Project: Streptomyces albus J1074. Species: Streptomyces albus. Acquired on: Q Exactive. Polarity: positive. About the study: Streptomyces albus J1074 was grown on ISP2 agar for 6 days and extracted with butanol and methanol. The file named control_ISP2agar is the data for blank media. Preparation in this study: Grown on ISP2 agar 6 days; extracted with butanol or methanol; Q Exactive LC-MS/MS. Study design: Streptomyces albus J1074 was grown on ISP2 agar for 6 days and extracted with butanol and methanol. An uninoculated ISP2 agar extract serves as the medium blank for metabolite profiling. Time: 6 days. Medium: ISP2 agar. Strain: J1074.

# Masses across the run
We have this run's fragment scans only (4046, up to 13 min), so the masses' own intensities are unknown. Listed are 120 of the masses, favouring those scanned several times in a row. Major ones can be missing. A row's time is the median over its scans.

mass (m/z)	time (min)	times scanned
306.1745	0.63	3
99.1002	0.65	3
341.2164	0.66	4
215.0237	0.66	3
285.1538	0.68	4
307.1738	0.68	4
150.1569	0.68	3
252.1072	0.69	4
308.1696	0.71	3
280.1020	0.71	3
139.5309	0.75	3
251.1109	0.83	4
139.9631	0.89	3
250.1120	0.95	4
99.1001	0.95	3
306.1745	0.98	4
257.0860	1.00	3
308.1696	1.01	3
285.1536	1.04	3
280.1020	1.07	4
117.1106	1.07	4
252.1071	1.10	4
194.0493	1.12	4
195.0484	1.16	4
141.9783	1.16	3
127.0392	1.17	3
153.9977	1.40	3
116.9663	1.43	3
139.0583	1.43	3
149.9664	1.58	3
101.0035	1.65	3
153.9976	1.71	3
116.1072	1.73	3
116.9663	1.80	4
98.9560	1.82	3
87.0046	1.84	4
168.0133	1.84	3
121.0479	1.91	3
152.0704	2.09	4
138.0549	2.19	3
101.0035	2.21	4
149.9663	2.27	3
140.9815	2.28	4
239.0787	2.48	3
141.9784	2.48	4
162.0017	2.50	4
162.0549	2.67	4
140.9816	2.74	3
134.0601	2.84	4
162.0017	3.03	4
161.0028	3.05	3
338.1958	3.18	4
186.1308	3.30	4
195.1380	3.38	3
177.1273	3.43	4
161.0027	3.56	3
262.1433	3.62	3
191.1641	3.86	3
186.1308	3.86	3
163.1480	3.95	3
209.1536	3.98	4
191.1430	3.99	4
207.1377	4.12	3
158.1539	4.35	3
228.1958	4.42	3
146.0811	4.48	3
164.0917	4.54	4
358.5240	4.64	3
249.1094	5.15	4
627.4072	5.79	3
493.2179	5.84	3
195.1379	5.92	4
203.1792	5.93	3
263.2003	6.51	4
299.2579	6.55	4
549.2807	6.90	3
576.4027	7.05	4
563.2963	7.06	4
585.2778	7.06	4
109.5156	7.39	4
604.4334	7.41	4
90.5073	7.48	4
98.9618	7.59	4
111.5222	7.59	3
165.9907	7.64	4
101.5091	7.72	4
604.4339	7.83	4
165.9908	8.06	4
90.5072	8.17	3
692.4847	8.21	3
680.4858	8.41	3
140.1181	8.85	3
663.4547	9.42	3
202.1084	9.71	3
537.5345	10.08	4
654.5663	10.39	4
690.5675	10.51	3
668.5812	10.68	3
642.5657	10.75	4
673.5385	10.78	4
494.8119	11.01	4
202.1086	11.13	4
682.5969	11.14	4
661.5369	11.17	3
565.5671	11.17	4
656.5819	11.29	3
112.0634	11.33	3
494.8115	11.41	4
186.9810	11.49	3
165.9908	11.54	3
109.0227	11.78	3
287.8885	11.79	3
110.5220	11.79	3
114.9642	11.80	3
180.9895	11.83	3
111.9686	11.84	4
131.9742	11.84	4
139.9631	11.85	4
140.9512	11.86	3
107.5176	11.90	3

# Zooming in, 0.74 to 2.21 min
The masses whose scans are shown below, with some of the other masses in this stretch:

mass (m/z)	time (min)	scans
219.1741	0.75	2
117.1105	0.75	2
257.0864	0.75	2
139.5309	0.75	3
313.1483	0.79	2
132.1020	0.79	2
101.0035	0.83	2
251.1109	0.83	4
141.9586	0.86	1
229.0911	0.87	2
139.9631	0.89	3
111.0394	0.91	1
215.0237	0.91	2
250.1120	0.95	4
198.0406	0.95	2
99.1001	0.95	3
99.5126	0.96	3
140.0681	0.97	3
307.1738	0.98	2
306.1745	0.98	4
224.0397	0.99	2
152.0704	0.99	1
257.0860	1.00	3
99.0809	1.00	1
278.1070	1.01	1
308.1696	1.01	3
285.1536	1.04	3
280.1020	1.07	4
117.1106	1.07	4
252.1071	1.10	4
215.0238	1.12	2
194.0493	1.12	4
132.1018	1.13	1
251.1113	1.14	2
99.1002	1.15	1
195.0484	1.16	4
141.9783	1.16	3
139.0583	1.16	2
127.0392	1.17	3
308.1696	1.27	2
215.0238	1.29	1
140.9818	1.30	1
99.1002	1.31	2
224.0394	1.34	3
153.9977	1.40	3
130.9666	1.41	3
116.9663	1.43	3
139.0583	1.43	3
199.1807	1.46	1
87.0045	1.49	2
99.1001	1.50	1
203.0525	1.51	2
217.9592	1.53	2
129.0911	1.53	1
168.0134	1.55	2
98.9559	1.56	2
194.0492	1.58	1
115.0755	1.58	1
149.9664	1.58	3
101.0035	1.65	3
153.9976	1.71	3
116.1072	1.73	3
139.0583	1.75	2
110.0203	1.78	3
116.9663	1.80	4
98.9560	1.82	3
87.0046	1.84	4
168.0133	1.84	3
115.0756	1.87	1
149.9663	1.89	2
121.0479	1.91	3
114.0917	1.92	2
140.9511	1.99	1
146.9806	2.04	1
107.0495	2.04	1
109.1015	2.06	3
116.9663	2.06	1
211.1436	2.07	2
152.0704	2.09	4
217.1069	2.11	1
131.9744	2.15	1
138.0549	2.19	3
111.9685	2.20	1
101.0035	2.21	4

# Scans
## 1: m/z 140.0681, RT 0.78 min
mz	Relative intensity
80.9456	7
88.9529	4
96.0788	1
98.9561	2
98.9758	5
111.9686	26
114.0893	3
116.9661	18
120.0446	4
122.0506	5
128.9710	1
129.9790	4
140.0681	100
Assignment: Reads as inorganic or metal-containing ion. A better scan would help confirm this.

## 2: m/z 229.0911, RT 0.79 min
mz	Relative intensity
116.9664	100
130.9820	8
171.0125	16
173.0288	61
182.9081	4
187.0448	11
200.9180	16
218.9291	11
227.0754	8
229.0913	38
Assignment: Losses from the precursor: C3H6 to 187.0448, C4H8 to 173.0288.

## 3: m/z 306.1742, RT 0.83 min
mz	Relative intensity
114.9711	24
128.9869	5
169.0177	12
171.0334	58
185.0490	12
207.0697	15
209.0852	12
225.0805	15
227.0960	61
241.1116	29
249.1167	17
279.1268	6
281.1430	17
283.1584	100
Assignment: Reads as metal adduct ion.

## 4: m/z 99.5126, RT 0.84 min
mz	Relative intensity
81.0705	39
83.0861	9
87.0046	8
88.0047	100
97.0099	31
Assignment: Unassigned.

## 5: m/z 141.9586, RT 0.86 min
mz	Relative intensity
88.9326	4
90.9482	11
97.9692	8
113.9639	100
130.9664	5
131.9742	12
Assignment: Reads as inorganic or metal-containing ion.

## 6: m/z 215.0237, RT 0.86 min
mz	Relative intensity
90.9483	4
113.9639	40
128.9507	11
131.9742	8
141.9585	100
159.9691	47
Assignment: Reads as inorganic or metal-containing ion.

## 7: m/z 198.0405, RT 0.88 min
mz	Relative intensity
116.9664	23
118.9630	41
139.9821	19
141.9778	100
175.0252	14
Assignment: Reads as inorganic or metal-containing ion.

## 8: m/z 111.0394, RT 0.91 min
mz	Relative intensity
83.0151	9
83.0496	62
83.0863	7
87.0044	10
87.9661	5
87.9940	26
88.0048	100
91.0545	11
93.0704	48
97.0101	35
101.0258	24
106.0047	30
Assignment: Unknown.

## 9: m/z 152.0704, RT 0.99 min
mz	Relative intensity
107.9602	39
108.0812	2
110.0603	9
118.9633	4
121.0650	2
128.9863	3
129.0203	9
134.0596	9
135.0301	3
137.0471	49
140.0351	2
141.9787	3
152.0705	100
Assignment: Tentatively 4-(Methylamino)benzoic acid, CNc1ccc(C(=O)O)cc1 or a related isomer (C8H9NO2, [M+H]+).
Ranked candidates for C8H9NO2 [M+H]+: 4-(Methylamino)benzoic acid, CNc1ccc(C(=O)O)cc1 0.45; not listed 0.55
Fragment ions: 108.0812 = C7H10N+ (CO2 lost); 110.0603 = C6H8NO+ (C2H2O lost); 134.0596 = C8H8NO+ (H2O lost); 137.0471 = C7H7NO2+•; 152.0705 = precursor

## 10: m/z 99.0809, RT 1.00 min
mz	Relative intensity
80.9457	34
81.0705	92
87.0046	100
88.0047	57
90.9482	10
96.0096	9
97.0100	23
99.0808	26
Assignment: Losses from the precursor: H2O to 81.0705. Low-mass fragments fit 81.0705 C6H9+.

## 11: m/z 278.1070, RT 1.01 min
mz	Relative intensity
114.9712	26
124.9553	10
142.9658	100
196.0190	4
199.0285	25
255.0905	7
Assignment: Reads as metal adduct ion.

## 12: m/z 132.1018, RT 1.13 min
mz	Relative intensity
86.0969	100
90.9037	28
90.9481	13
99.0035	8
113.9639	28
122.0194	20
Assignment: Likely formula C6H13NO2 ([M+H]+, ion C6H14NO2+). Class: Carboxylic acids and derivatives.
Ranked candidates for C6H13NO2 [M+H]+: Leucine, CC(C)CC(N)C(=O)O 0.27; Isoleucine, CCC(C)C(N)C(=O)O 0.10; not listed 0.63
Fragment ions: 86.0969 = C5H12N+ (CH2O2 lost)

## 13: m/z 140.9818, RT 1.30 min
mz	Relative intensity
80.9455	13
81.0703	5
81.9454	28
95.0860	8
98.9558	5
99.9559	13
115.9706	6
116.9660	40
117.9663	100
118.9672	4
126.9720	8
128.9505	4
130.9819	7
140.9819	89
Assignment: Reads as inorganic or metal-containing ion.

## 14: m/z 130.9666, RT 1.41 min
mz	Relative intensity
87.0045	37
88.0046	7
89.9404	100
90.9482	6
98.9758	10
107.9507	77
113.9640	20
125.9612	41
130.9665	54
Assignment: Reads as inorganic or metal-containing ion.

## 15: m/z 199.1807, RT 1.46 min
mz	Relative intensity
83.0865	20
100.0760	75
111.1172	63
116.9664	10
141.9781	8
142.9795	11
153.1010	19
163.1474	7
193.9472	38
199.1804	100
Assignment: Ion formula probably C11H23N2O+.
Ranked candidates for C11H22N2O [M+H]+: Cycluron, CN(C)C(=O)NC1CCCCCCC1 0.21; not listed 0.79
Fragment ions: 83.0865 = C6H11+; 100.0760 = C5H10NO+ (C6H13N lost); 111.1172 = C8H15+ (C3H8N2O lost); 199.1804 = precursor

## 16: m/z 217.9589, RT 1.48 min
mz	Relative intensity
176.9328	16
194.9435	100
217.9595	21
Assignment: Reads as inorganic or metal-containing ion.

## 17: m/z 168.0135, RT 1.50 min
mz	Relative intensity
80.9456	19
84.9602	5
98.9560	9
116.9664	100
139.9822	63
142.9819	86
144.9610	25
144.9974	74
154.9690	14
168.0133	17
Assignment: Reads as inorganic or metal-containing ion.

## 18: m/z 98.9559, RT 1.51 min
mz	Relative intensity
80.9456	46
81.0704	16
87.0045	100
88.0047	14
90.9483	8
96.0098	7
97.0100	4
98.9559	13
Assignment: Losses from the precursor: H2O to 80.9456.

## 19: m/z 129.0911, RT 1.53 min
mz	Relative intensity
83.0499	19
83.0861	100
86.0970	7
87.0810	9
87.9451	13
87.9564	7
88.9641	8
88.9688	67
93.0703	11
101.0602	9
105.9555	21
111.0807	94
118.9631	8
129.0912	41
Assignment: Ion formula probably C7H13O2+. This spectrum alone may not be enough to confirm it.
Ranked candidates for C7H12O2 [M+H]+: CC1CCC(=O)OC1C 0.11; 5-propyloxolan-2-one, CCCC1CCC(=O)O1 0.05; 2-methylhexano-6-lactone, CC1CCCCOC1=O 0.03; not listed 0.81
Fragment ions: 83.0499 = C5H7O+ (C2H6O lost); 83.0861 = C6H11+ (CH2O2 lost); 87.0810 = C5H11O+ (C2H2O lost); 93.0703 = C7H9+ (2 H2O lost); 101.0602 = C5H9O2+ (C2H4 lost); 111.0807 = C7H11O+ (H2O lost); 129.0912 = precursor

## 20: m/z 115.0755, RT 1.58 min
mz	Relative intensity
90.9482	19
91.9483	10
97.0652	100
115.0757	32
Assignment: Likely formula C6H10O2 ([M+H]+, ion C6H11O2+).
Ranked candidates for C6H10O2 [M+H]+: 2-Hexenoic acid, CCCC=CC(=O)O 0.13; Hexane-2,5-dione, CC(=O)CCC(C)=O 0.07; 4-Methyl-2-pentenoic acid, CC(C)C=CC(=O)O 0.04; 5-Hexanolide, CC1CCCC(=O)O1 0.04; Cyclopentanecarboxylic acid, O=C(O)C1CCCC1 0.03; not listed 0.69
Fragment ions: 97.0652 = C6H9O+ (H2O lost); 115.0757 = precursor

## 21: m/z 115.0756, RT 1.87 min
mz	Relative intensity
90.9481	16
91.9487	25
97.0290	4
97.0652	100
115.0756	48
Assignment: Likely formula C6H10O2 ([M+H]+, ion C6H11O2+).
Ranked candidates for C6H10O2 [M+H]+: 2-Hexenoic acid, CCCC=CC(=O)O 0.13; Hexane-2,5-dione, CC(=O)CCC(C)=O 0.07; 4-Methyl-2-pentenoic acid, CC(C)C=CC(=O)O 0.04; 5-Hexanolide, CC1CCCC(=O)O1 0.04; Cyclopentanecarboxylic acid, O=C(O)C1CCCC1 0.03; not listed 0.69
Fragment ions: 97.0652 = C6H9O+ (H2O lost); 115.0756 = precursor

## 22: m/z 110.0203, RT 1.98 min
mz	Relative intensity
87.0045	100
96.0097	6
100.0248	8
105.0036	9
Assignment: Reads as inorganic or metal-containing ion.

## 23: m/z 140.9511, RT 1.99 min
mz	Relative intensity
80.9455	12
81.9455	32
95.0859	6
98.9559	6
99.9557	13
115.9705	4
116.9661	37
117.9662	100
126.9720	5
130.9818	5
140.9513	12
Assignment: Reads as inorganic or metal-containing ion.

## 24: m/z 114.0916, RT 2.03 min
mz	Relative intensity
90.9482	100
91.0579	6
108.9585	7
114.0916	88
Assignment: Ion formula probably C6H12NO+. A better scan would help confirm this.

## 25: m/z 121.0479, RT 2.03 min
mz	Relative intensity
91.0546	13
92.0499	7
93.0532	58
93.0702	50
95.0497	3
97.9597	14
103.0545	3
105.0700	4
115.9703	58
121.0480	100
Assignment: Losses from the precursor: CO to 93.0532.

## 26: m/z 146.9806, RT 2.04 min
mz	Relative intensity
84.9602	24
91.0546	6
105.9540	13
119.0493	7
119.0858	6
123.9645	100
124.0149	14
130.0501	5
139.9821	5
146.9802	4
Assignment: Reads as inorganic or metal-containing ion.

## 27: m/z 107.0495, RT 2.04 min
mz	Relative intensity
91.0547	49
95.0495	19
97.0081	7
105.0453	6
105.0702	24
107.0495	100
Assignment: The ion is C7H7O+.

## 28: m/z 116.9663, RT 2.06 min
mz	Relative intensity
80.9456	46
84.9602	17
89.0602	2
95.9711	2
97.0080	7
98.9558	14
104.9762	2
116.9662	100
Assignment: Reads as inorganic or metal-containing ion.

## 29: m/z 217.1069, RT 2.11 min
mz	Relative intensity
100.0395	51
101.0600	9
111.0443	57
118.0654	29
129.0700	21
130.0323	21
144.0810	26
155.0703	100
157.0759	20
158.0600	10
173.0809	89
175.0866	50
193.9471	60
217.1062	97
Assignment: Ion formula probably C10H17O5+. This spectrum alone may not be enough to confirm it.

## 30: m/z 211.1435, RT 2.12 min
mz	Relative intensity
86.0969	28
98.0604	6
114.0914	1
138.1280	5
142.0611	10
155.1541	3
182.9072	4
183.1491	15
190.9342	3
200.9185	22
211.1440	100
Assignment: Likely formula C11H18N2O2 ([M+H]+, ion C11H19N2O2+).
Ranked candidates for C11H18N2O2 [M+H]+: Cyclo(proline-leucine), CC(C)CC1NC(=O)C2CCCN2C1=O 0.19; CCCCC1NC(=O)C2CCCN2C1=O 0.04; not listed 0.77
Fragment ions: 86.0969 = C5H12N+; 98.0604 = C5H8NO+; 114.0914 = C6H12NO+ (C5H7NO lost); 138.1280 = C9H16N+ (C2H3NO2 lost); 155.1541 = C9H19N2+ (C2O2 lost); 183.1491 = C10H19N2O+ (CO lost); 211.1440 = precursor

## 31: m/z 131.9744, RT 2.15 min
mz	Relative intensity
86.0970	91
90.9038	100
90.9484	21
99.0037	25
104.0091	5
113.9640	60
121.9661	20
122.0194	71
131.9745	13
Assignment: Losses from the precursor: H2O to 113.9640.

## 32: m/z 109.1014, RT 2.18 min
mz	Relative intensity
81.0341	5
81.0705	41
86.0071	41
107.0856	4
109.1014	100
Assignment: Ion formula probably C8H13+.

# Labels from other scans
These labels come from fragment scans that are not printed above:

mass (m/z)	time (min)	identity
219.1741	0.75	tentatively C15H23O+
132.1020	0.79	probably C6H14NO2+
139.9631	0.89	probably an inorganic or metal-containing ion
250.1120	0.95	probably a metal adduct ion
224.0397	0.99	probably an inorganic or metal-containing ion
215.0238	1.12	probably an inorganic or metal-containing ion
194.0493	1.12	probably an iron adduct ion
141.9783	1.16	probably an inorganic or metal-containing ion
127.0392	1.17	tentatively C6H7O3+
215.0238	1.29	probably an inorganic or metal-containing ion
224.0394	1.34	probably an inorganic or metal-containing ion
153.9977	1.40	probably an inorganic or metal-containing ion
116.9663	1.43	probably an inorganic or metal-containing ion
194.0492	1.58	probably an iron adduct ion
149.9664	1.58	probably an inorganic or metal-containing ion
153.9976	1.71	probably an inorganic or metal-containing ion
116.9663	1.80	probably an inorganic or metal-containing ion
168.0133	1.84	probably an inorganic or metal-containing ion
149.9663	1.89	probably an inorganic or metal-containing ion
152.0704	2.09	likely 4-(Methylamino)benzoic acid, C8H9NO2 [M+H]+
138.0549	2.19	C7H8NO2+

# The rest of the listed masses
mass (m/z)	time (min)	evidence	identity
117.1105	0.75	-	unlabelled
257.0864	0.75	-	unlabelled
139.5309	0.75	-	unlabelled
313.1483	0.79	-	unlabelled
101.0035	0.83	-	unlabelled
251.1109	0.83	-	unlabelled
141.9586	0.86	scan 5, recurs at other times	probably an inorganic or metal-containing ion (perhaps background, or a peak's tail)
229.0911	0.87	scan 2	unlabelled
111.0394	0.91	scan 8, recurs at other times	unlabelled (perhaps background, or a peak's tail)
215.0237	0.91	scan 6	probably an inorganic or metal-containing ion
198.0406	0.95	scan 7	probably an inorganic or metal-containing ion
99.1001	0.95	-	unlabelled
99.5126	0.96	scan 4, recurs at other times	unlabelled (perhaps background, or a peak's tail)
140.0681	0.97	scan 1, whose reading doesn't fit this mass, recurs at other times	unlabelled (perhaps background, or a peak's tail)
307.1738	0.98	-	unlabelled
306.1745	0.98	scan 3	probably a metal adduct ion
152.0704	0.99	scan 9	tentatively 4-(Methylamino)benzoic acid or an isomer, C8H9NO2 [M+H]+
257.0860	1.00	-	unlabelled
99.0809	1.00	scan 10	unlabelled
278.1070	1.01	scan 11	probably a metal adduct ion
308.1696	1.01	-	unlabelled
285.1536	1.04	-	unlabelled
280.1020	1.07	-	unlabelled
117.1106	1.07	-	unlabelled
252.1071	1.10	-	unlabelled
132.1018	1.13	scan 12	probably C6H13NO2 [M+H]+
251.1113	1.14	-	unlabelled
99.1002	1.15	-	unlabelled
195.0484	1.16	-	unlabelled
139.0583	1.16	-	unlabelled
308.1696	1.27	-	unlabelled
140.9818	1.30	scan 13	probably an inorganic or metal-containing ion
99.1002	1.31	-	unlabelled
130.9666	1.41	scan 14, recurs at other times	probably an inorganic or metal-containing ion (perhaps background, or a peak's tail)
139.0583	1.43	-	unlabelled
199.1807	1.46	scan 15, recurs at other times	tentatively C11H23N2O+ (perhaps background, or a peak's tail)
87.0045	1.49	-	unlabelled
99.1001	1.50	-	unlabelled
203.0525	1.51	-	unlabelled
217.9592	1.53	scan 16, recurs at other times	probably an inorganic or metal-containing ion (perhaps background, or a peak's tail)
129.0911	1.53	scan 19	tentatively C7H13O2+
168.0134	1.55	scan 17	probably an inorganic or metal-containing ion
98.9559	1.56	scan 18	unlabelled
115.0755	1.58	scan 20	probably C6H10O2 [M+H]+
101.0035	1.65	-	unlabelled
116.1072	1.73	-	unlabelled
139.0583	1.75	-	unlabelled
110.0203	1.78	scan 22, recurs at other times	probably an inorganic or metal-containing ion (perhaps background, or a peak's tail)
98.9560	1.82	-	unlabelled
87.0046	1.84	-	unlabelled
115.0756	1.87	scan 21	probably C6H10O2 [M+H]+
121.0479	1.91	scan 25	unlabelled
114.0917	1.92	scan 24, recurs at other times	tentatively C6H12NO+ (perhaps background, or a peak's tail)
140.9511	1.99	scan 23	probably an inorganic or metal-containing ion
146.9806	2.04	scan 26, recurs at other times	probably an inorganic or metal-containing ion (perhaps background, or a peak's tail)
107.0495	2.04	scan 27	probably C7H7O+
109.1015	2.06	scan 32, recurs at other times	tentatively C8H13+ (perhaps background, or a peak's tail)
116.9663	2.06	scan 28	probably an inorganic or metal-containing ion
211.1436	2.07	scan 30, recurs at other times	probably C11H18N2O2 [M+H]+ (perhaps background, or a peak's tail)
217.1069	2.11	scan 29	tentatively C10H17O5+
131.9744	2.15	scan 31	unlabelled
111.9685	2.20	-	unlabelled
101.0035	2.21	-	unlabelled